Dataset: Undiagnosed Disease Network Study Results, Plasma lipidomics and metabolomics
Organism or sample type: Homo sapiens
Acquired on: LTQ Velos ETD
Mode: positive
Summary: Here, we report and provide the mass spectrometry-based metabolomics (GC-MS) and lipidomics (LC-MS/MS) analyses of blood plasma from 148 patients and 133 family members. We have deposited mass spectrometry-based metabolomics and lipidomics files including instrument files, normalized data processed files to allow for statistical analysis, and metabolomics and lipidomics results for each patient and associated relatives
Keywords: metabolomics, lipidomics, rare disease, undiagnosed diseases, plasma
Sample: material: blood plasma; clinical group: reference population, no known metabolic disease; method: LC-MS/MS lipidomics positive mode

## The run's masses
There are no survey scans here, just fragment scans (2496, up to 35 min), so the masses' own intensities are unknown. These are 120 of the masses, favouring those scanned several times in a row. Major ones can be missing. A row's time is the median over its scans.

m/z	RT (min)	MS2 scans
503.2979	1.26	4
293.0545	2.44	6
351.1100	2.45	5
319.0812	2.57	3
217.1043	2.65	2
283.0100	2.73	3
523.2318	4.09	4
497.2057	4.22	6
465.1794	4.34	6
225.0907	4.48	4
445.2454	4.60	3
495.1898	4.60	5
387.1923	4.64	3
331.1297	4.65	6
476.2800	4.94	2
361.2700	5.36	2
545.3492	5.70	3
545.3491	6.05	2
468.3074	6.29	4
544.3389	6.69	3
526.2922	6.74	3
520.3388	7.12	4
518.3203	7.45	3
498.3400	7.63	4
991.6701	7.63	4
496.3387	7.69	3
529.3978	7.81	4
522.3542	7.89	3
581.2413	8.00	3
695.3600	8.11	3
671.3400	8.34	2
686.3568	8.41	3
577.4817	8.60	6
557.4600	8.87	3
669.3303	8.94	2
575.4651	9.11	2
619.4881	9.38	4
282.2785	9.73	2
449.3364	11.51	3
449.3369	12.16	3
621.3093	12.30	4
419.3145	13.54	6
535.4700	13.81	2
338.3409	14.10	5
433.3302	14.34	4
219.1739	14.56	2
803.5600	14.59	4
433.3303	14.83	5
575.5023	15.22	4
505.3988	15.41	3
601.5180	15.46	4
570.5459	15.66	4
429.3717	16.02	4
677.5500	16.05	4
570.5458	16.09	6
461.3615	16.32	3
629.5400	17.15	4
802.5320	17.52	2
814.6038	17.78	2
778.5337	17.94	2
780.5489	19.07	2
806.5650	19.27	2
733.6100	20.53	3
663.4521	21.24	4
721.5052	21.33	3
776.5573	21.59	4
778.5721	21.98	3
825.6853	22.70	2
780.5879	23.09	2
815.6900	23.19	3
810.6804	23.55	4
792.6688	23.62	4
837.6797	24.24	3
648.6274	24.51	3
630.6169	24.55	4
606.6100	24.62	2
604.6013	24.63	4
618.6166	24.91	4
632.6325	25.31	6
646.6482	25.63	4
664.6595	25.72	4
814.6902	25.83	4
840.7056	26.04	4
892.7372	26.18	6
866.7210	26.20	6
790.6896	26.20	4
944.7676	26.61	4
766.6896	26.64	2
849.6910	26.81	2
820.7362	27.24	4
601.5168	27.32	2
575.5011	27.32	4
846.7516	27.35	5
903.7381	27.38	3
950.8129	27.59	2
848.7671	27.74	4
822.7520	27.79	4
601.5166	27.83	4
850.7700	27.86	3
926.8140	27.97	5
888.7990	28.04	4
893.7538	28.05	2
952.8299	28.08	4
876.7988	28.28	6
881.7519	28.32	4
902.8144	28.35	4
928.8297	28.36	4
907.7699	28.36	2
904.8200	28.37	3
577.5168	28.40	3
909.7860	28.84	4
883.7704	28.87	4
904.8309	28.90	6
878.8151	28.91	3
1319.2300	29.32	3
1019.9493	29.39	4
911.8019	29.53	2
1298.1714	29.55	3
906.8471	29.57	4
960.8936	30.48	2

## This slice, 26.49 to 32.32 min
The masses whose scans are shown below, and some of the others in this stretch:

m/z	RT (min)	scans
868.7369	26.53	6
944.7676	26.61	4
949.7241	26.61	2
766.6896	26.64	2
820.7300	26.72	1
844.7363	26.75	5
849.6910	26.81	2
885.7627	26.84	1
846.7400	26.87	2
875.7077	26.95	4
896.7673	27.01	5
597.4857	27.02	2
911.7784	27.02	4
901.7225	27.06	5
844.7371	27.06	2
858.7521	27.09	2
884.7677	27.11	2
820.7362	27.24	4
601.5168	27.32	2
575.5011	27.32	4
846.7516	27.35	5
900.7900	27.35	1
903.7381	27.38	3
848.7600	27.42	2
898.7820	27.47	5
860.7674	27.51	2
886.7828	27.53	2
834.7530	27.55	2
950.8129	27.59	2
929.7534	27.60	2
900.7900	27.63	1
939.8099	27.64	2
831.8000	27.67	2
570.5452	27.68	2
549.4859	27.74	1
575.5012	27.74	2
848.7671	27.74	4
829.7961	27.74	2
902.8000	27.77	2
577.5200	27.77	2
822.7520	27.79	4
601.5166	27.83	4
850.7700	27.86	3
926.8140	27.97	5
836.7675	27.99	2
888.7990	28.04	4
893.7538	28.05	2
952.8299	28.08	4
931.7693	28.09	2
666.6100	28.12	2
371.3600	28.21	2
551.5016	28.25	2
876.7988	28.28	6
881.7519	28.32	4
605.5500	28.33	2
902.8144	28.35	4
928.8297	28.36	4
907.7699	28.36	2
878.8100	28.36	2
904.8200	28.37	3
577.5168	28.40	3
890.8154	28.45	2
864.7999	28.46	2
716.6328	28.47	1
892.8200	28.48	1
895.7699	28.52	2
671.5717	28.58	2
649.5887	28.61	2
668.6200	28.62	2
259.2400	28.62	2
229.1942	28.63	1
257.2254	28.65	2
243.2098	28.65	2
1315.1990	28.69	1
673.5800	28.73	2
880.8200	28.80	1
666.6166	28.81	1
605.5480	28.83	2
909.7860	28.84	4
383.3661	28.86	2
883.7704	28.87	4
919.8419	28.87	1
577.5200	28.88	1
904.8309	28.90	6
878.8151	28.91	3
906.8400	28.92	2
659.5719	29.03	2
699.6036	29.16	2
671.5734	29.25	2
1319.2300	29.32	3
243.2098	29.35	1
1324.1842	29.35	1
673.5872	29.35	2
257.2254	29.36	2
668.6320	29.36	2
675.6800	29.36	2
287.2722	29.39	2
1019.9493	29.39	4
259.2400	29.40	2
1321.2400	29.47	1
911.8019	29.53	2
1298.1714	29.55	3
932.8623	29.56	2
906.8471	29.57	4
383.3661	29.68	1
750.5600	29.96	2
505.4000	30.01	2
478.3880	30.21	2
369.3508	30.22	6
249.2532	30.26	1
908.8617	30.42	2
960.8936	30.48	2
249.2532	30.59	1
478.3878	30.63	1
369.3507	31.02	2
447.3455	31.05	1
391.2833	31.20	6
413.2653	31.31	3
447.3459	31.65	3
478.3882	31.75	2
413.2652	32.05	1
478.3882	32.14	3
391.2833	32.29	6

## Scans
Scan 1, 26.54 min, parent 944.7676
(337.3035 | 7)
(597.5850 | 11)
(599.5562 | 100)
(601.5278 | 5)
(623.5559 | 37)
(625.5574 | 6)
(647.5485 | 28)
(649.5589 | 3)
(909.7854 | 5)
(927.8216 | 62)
Ion formula C61H102NO6+; adduct and structure open. A better scan would help confirm this.
Peak formulas, by exact mass:
- 597.5850 C41H75NO+•
- 599.5562 C44H71+
- 623.5559 C46H71+
- 647.5485 C40H73NO5+•

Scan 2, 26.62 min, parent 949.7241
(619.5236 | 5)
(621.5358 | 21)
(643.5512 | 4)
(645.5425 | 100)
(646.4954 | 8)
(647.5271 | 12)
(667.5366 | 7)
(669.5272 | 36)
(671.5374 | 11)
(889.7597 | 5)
Ion formula probably C61H98NaO6+.
Peak formulas, by exact mass:
- 619.5236 C46H67+

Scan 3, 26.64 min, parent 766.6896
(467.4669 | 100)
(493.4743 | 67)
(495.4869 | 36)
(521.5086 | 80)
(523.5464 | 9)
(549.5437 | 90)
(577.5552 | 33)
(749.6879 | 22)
Ion formula probably C47H92NO6+.

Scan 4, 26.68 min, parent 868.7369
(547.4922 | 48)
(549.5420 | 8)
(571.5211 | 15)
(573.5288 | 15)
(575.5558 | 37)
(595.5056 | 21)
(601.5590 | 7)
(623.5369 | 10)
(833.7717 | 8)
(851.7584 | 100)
Ion formula probably C55H98NO6+.

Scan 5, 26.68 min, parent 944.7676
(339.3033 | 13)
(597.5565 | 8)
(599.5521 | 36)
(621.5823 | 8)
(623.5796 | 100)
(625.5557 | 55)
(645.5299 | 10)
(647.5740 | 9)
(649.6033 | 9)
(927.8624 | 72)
Ion formula probably C61H102NO6+.

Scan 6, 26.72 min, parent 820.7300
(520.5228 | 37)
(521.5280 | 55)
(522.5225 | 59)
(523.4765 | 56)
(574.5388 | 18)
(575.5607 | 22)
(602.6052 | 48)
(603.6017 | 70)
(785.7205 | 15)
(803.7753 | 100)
Ion formula probably C51H96NO6+. The selected precursor is its M+2 isotope peak.

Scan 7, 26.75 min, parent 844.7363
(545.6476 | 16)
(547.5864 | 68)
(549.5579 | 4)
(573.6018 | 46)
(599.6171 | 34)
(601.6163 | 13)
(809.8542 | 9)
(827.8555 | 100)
Ion formula probably C53H98NO6+. A better scan would help confirm this.

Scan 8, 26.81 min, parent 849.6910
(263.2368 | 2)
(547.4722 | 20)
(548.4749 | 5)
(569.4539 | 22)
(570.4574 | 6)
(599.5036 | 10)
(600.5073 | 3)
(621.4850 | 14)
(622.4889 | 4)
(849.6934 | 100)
Ion formula probably C53H94NaO6+.
Peak formulas, by exact mass:
- 263.2368 C18H31O+
- 547.4722 C35H63O4+
- 599.5036 C39H67O4+
- 621.4850 C39H66NaO4+
- 849.6934 C53H94NaO6+ precursor

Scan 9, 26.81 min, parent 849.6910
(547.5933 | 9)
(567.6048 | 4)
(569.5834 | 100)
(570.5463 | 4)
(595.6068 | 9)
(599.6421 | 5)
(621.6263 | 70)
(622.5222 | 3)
Ion formula probably C53H94NaO6+.
Peak formulas, by exact mass:
- 567.6048 C38H79O2+
- 569.5834 C37H77O3+

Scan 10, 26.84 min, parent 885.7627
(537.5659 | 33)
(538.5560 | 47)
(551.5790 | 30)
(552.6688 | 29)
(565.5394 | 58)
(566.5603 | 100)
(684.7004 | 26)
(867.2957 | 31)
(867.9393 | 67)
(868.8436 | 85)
Ion formula probably C55H101N2O6+. This ion alone may not settle the call.

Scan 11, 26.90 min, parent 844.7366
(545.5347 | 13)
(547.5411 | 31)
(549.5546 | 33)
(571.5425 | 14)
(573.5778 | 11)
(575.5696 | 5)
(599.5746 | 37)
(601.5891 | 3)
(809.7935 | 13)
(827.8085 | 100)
Ion formula C53H98NO6+; adduct and structure open. A better scan would help confirm this. Some main peaks are unassigned, so the spectrum may be mixed.

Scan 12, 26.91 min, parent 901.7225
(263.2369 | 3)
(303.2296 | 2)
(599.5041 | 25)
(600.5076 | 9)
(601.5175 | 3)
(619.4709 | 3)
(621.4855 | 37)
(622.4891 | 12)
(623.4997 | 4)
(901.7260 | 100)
Ion formula probably C57H98NaO6+.
Peak formulas, by exact mass:
- 263.2369 C18H31O+
- 303.2296 C18H32NaO2+
- 599.5041 C39H67O4+
- 623.4997 C39H68NaO4+
- 901.7260 C57H98NaO6+ precursor

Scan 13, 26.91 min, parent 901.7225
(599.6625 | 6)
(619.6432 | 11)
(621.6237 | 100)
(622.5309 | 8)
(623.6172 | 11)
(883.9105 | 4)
Ion formula C57H98NaO6+; adduct and structure open. A better scan would help confirm this.

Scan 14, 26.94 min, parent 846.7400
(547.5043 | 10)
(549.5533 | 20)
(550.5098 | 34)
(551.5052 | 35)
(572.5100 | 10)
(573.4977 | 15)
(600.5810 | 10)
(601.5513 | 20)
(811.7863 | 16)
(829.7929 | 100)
Ion formula probably C53H98NO6+. The selected precursor is its M+2 isotope peak.

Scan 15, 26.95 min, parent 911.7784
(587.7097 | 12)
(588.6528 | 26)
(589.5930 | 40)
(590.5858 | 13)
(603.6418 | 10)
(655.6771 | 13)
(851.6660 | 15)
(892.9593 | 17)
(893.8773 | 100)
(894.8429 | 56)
Ion formula probably C57H103N2O6+. This ion alone may not settle the call.

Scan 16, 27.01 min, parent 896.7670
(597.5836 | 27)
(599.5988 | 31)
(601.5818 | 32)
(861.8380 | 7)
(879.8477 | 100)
Ion formula probably C57H102NO6+. Some main peaks are unassigned, so the spectrum may be mixed.

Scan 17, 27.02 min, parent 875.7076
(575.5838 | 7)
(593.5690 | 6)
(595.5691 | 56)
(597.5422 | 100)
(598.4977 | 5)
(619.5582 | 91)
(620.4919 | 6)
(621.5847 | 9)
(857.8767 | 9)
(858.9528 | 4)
Ion formula C55H96NaO6+; adduct and structure open. A better scan would help confirm this.

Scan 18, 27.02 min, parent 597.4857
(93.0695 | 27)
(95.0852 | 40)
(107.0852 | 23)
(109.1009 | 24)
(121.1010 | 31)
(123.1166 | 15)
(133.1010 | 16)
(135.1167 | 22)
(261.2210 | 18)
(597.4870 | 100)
Ion formula probably C39H65O4+.
Peak formulas, by exact mass:
- 93.0695 C7H9+
- 95.0852 C7H11+
- 107.0852 C8H11+
- 109.1009 C8H13+
- 121.1010 C9H13+
- 123.1166 C9H15+
- 133.1010 C10H13+
- 135.1167 C10H15+
- 261.2210 C18H29O+
- 597.4870 C39H65O4+ precursor

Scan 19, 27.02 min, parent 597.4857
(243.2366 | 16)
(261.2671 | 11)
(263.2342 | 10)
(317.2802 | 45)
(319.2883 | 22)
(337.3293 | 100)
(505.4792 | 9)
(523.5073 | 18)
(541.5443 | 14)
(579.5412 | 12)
Ion formula probably C39H65O4+. A better scan would help confirm this.

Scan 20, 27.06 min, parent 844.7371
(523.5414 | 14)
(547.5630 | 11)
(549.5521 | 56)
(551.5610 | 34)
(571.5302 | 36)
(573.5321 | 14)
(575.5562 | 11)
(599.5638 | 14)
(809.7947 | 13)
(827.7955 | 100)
Ion formula probably C53H98NO6+.

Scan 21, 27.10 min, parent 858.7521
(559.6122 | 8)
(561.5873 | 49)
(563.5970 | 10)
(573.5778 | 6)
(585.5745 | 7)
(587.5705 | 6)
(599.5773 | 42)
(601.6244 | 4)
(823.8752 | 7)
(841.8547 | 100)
Ion formula probably C54H100NO6+. A better scan would help confirm this. Some main peaks are unassigned, so the spectrum may be mixed.

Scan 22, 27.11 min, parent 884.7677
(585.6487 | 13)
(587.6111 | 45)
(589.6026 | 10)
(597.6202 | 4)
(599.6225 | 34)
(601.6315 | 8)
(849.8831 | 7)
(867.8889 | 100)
Ion formula probably C56H102NO6+. Some main peaks are unassigned, so the spectrum may be mixed.

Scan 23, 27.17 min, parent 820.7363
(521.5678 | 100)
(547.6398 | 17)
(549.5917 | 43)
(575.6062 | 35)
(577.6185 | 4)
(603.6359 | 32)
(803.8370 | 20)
Ion formula C51H98NO6+; adduct and structure open. A better scan would help confirm this.

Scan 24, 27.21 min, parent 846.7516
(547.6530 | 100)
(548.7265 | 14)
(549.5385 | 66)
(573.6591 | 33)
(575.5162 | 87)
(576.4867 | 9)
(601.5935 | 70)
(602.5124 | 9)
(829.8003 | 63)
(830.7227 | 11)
Ion formula probably C53H100NO6+. Some main peaks are unassigned, so the spectrum may be mixed.

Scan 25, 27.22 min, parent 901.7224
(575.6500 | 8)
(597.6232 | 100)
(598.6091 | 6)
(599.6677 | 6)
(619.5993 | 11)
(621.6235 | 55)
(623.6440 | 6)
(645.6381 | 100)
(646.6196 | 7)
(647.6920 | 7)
Ion formula C57H98NaO6+; adduct and structure open. A better scan would help confirm this.

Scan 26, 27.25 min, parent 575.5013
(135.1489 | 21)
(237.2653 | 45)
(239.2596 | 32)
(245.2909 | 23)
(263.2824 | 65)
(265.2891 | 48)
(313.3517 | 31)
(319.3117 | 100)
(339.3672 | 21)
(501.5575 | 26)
Ion formula C37H67O4+; adduct and structure open. A better scan would help confirm this.

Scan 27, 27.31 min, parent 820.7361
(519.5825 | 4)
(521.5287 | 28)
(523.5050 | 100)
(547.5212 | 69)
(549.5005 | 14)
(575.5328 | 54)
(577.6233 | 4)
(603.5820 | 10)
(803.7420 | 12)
Ion formula C51H98NO6+; adduct and structure open. A better scan would help confirm this.

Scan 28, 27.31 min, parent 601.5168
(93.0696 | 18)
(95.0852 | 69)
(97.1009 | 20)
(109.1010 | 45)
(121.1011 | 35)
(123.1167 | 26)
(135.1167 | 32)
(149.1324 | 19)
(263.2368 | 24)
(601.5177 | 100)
Ion formula probably C39H69O4+.
Peak formulas, by exact mass:
- 93.0696 C7H9+
- 95.0852 C7H11+
- 97.1009 C7H13+
- 109.1010 C8H13+
- 121.1011 C9H13+
- 123.1167 C9H15+
- 135.1167 C10H15+
- 149.1324 C11H17+
- 263.2368 C18H31O+
- 601.5177 C39H69O4+ precursor

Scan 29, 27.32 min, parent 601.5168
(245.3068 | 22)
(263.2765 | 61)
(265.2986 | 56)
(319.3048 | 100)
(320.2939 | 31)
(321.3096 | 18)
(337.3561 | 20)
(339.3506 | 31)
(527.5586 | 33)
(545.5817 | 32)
Ion formula probably C39H69O4+.

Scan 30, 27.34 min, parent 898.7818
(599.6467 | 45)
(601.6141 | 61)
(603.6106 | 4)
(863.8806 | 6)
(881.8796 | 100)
Ion formula probably C57H104NO6+.
Peak formulas, by exact mass:
- 599.6467 C43H83+

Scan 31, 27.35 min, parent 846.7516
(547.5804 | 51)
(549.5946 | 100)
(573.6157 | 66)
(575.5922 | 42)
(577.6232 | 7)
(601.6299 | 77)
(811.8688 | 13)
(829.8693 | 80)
C53H100NO6+; most likely C53H96O6 as [M+NH4]+. No structure assigned.

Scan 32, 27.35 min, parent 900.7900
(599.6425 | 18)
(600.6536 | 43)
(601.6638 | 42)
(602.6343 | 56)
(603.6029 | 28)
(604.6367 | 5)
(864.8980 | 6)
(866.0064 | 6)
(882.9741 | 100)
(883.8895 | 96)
Ion formula probably C57H104NO6+. The selected precursor is its M+2 isotope peak.

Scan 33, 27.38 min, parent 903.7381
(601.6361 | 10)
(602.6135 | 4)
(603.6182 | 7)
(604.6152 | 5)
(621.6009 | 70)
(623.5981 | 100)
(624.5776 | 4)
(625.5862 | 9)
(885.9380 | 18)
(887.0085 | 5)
C57H100NaO6+; most likely C57H100O6 as [M+Na]+. No structure assigned. Likely class: Glycerolipids. A better scan would help confirm this.
Peak formulas, by exact mass:
- 623.5981 C40H79O4+
- 625.5862 C41H78NaO2+

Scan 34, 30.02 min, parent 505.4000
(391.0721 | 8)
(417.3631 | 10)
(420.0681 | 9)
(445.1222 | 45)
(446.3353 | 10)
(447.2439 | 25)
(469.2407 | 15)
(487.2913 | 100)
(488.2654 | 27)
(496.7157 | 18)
Ion formula probably C30H53N2O4+. A better scan would help confirm this.

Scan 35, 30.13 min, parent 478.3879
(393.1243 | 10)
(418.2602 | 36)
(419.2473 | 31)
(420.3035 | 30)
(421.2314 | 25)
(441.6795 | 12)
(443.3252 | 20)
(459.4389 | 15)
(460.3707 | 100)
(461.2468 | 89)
Ion formula probably C29H52NO4+.

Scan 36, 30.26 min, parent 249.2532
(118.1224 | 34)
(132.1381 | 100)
Fragments with one fitting formula: 132.1381 C7H18NO+, 118.1224 C6H16NO+.

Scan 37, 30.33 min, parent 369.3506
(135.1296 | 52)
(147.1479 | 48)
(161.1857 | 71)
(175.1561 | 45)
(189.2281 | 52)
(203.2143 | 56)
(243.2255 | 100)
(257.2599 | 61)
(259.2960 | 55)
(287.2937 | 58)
Ion formula C27H45+; adduct and structure open. A better scan would help confirm this. Some main peaks are unassigned, so the spectrum may be mixed.

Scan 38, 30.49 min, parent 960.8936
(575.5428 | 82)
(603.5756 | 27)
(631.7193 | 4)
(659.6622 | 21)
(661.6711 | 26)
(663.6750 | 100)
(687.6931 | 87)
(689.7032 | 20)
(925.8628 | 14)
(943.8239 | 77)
Ion formula probably C61H118NO6+.

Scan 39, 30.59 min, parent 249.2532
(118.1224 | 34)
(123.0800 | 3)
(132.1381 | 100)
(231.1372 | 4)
Fragments with one fitting formula: 132.1381 C7H18NO+, 118.1224 C6H16NO+.

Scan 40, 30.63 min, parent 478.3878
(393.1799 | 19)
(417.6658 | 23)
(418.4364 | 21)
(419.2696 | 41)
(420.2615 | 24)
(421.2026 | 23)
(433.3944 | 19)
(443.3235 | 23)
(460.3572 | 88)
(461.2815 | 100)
Ion formula probably C29H52NO4+. A better scan would help confirm this.

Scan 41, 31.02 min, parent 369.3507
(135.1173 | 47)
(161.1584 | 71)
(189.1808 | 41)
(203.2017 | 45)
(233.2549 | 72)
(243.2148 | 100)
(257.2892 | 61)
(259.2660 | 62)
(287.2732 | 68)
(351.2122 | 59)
Ion formula C27H45+; adduct and structure open. A better scan would help confirm this. Some main peaks are unassigned, so the spectrum may be mixed.

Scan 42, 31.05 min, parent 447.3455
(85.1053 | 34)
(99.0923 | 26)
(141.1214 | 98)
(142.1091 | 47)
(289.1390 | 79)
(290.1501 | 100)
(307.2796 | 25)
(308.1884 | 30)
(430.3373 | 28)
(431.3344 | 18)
Ion formula probably C28H47O4+. Some main peaks are unassigned, so the spectrum may be mixed.

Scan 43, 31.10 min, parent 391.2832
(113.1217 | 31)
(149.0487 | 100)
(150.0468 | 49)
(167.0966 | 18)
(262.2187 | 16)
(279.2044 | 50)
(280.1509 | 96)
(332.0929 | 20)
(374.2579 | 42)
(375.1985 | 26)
Ion formula probably C24H39O4+. A better scan would help confirm this. Some main peaks are unassigned, so the spectrum may be mixed.

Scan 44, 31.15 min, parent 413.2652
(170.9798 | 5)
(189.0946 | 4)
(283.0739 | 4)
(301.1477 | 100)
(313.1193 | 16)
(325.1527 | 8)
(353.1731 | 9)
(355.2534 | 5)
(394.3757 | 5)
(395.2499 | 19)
Ion formula probably C24H38NaO4+. A better scan would help confirm this.

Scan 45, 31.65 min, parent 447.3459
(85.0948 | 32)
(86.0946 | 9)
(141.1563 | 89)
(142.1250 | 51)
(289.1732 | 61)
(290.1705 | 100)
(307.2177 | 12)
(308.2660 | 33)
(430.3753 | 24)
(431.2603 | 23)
Ion formula probably C28H47O4+. A better scan would help confirm this. Some main peaks are unassigned, so the spectrum may be mixed.

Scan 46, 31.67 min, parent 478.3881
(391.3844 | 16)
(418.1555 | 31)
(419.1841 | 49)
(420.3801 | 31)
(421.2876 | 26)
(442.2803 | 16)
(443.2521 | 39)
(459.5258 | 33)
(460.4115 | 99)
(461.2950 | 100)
Ion formula probably C29H52NO4+.

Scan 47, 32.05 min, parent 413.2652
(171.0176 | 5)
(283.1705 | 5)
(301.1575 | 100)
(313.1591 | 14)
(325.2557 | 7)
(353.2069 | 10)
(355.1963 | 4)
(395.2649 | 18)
Ion formula C24H38NaO4+; adduct and structure open. This ion alone may not settle the call.

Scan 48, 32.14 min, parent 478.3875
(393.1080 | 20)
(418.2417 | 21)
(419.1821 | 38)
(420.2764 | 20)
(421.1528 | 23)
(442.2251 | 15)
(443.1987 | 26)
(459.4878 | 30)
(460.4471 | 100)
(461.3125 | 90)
Ion formula probably C29H52NO4+. A better scan would help confirm this.

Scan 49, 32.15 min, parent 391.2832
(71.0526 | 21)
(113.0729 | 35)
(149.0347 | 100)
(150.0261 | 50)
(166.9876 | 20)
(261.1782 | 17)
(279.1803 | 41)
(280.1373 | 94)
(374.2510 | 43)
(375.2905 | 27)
Ion formula probably C24H39O4+. A better scan would help confirm this. Some main peaks are unassigned, so the spectrum may be mixed.

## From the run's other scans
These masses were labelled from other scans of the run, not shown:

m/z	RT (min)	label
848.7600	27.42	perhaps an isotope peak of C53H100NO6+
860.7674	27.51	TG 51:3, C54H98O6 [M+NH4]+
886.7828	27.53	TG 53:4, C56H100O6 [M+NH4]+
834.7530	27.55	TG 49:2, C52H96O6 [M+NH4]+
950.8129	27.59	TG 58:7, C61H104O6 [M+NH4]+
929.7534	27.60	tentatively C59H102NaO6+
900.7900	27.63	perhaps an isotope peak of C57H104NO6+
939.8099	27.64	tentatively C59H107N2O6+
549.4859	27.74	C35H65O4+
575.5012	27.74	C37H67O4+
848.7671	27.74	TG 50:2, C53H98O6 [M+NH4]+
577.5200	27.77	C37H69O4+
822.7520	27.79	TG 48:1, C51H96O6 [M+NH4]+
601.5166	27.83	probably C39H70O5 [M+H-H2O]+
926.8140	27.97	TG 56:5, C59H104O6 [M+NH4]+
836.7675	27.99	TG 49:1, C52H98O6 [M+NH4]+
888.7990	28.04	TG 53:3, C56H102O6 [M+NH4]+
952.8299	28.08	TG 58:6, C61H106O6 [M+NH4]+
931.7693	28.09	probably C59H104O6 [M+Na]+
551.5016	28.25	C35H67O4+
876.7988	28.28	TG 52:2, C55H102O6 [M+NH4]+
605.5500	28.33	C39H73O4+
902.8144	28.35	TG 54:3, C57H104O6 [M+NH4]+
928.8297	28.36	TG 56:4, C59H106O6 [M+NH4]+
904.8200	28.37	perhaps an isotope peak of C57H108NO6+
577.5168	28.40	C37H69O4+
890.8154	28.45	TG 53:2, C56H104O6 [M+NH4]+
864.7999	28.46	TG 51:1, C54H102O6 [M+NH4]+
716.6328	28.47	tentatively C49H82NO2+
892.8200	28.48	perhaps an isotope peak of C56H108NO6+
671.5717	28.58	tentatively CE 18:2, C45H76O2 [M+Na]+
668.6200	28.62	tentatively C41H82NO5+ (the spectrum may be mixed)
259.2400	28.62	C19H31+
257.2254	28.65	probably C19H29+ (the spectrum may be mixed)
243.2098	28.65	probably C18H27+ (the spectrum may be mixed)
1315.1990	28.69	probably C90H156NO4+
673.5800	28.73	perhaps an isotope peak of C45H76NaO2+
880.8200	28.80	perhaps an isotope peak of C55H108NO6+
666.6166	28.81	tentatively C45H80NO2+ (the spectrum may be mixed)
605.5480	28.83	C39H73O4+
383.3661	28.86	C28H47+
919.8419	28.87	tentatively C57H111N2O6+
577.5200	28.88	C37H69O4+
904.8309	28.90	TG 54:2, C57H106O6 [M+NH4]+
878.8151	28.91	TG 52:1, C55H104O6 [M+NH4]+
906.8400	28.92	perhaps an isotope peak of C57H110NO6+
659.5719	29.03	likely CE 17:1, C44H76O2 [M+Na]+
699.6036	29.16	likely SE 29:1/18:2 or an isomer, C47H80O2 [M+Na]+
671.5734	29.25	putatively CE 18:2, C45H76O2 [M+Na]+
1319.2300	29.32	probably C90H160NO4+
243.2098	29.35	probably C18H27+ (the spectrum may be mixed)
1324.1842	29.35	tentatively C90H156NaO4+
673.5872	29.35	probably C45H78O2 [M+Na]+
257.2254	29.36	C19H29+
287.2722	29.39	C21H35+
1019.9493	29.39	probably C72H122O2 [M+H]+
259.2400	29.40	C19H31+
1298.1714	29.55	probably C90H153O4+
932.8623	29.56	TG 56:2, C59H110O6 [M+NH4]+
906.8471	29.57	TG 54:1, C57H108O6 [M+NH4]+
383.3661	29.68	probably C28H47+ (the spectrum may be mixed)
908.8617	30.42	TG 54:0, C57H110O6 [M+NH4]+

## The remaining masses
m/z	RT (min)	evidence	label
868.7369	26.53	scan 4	tentatively C55H98NO6+
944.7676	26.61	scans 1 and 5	probably C61H102NO6+
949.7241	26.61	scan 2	tentatively C61H98NaO6+
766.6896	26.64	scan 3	tentatively C47H92NO6+
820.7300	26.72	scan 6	perhaps an isotope peak of C51H96NO6+
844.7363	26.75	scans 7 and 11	tentatively C53H98NO6+
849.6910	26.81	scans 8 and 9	tentatively C53H94NaO6+
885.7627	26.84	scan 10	tentatively C55H101N2O6+
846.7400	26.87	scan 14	perhaps an isotope peak of C53H98NO6+
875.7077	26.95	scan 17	probably C55H96NaO6+
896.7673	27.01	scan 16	tentatively C57H102NO6+ (the spectrum may be mixed)
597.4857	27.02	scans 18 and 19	tentatively C39H65O4+
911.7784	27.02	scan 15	tentatively C57H103N2O6+
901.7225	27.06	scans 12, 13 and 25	tentatively C57H98NaO6+
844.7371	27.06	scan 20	tentatively C53H98NO6+
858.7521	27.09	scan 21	tentatively C54H100NO6+ (the spectrum may be mixed)
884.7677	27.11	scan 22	tentatively C56H102NO6+ (the spectrum may be mixed)
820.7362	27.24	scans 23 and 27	probably C51H98NO6+
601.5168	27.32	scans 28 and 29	tentatively C39H69O4+
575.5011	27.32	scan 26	probably C37H67O4+
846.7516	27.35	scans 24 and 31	probably C53H96O6 [M+NH4]+
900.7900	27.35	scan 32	perhaps an isotope peak of C57H104NO6+
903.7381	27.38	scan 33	probably C57H100O6 [M+Na]+
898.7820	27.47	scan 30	tentatively C57H104NO6+
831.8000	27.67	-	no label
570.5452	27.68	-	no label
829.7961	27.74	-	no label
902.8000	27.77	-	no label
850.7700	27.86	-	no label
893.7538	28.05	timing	probably [M+Na]+ of the molecule that gives 888.7990 (TG 53:3)
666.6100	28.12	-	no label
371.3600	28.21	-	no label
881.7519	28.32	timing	probably [M+Na]+ of the molecule that gives 876.7988 (TG 52:2)
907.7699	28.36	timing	probably [M+Na]+ of the molecule that gives 902.8144 (TG 54:3)
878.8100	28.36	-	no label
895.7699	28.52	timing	probably [M+Na]+ of the molecule that gives 890.8154 (TG 53:2)
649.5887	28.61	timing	probably [M+H]+ of the molecule that gives 671.5717 (tentatively CE 18:2)
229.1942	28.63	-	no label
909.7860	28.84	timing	probably [M+Na]+ of the molecule that gives 904.8309 (TG 54:2)
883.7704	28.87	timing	probably [M+Na]+ of the molecule that gives 878.8151 (TG 52:1)
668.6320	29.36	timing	probably [M+NH4]+ of the molecule that gives 673.5872 (C45H78O2)
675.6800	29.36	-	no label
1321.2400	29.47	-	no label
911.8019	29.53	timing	probably [M+Na]+ of the molecule that gives 906.8471 (TG 54:1)
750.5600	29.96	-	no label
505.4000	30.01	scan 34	tentatively C30H53N2O4+
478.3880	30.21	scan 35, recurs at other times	tentatively C29H52NO4+ (perhaps background, or a peak's tail)
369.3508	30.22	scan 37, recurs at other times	probably C27H45+ (the spectrum may be mixed) (perhaps background, or a peak's tail)
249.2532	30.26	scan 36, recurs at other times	no label (perhaps background, or a peak's tail)
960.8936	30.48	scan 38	tentatively C61H118NO6+
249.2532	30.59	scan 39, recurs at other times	no label (perhaps background, or a peak's tail)
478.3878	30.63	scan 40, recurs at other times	tentatively C29H52NO4+ (perhaps background, or a peak's tail)
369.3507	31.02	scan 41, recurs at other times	probably C27H45+ (the spectrum may be mixed) (perhaps background, or a peak's tail)
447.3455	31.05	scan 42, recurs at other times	tentatively C28H47O4+ (the spectrum may be mixed) (perhaps background, or a peak's tail)
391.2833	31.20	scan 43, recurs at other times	tentatively C24H39O4+ (the spectrum may be mixed) (perhaps background, or a peak's tail)
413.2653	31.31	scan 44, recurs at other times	tentatively C24H38NaO4+ (perhaps background, or a peak's tail)
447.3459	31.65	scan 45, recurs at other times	tentatively C28H47O4+ (the spectrum may be mixed) (perhaps background, or a peak's tail)
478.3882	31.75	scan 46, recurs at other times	tentatively C29H52NO4+ (perhaps background, or a peak's tail)
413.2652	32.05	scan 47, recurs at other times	probably C24H38NaO4+ (perhaps background, or a peak's tail)
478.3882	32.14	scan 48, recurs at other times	tentatively C29H52NO4+ (perhaps background, or a peak's tail)
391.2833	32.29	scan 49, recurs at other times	tentatively C24H39O4+ (the spectrum may be mixed) (perhaps background, or a peak's tail)

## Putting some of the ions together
- At 28.04 min, 2 masses probably come from one molecule, TG 53:3 (C56H102O6): 888.7990 [M+NH4]+ and 893.7538 [M+Na]+.
- At 28.28 min, 2 masses probably come from one molecule, TG 52:2 (C55H102O6): 876.7988 [M+NH4]+ and 881.7519 [M+Na]+.
- At 28.35 min, 2 masses probably come from one molecule, TG 54:3 (C57H104O6): 902.8144 [M+NH4]+ and 907.7699 [M+Na]+.
- At 28.45 min, 2 masses probably come from one molecule, TG 53:2 (C56H104O6): 890.8154 [M+NH4]+ and 895.7699 [M+Na]+.
- At 28.58 min, 2 masses probably come from one molecule, tentatively CE 18:2 (C45H76O2): 671.5717 [M+Na]+ and 649.5887 [M+H]+.
- At 28.90 min, 2 masses probably come from one molecule, TG 54:2 (C57H106O6): 904.8309 [M+NH4]+ and 909.7860 [M+Na]+.
- At 28.91 min, 2 masses probably come from one molecule, TG 52:1 (C55H104O6): 878.8151 [M+NH4]+ and 883.7704 [M+Na]+.
- At 29.35 min, 2 masses probably come from one molecule, C45H78O2: 673.5872 [M+Na]+ and 668.6320 [M+NH4]+.
- At 29.57 min, 2 masses probably come from one molecule, TG 54:1 (C57H108O6): 906.8471 [M+NH4]+ and 911.8019 [M+Na]+.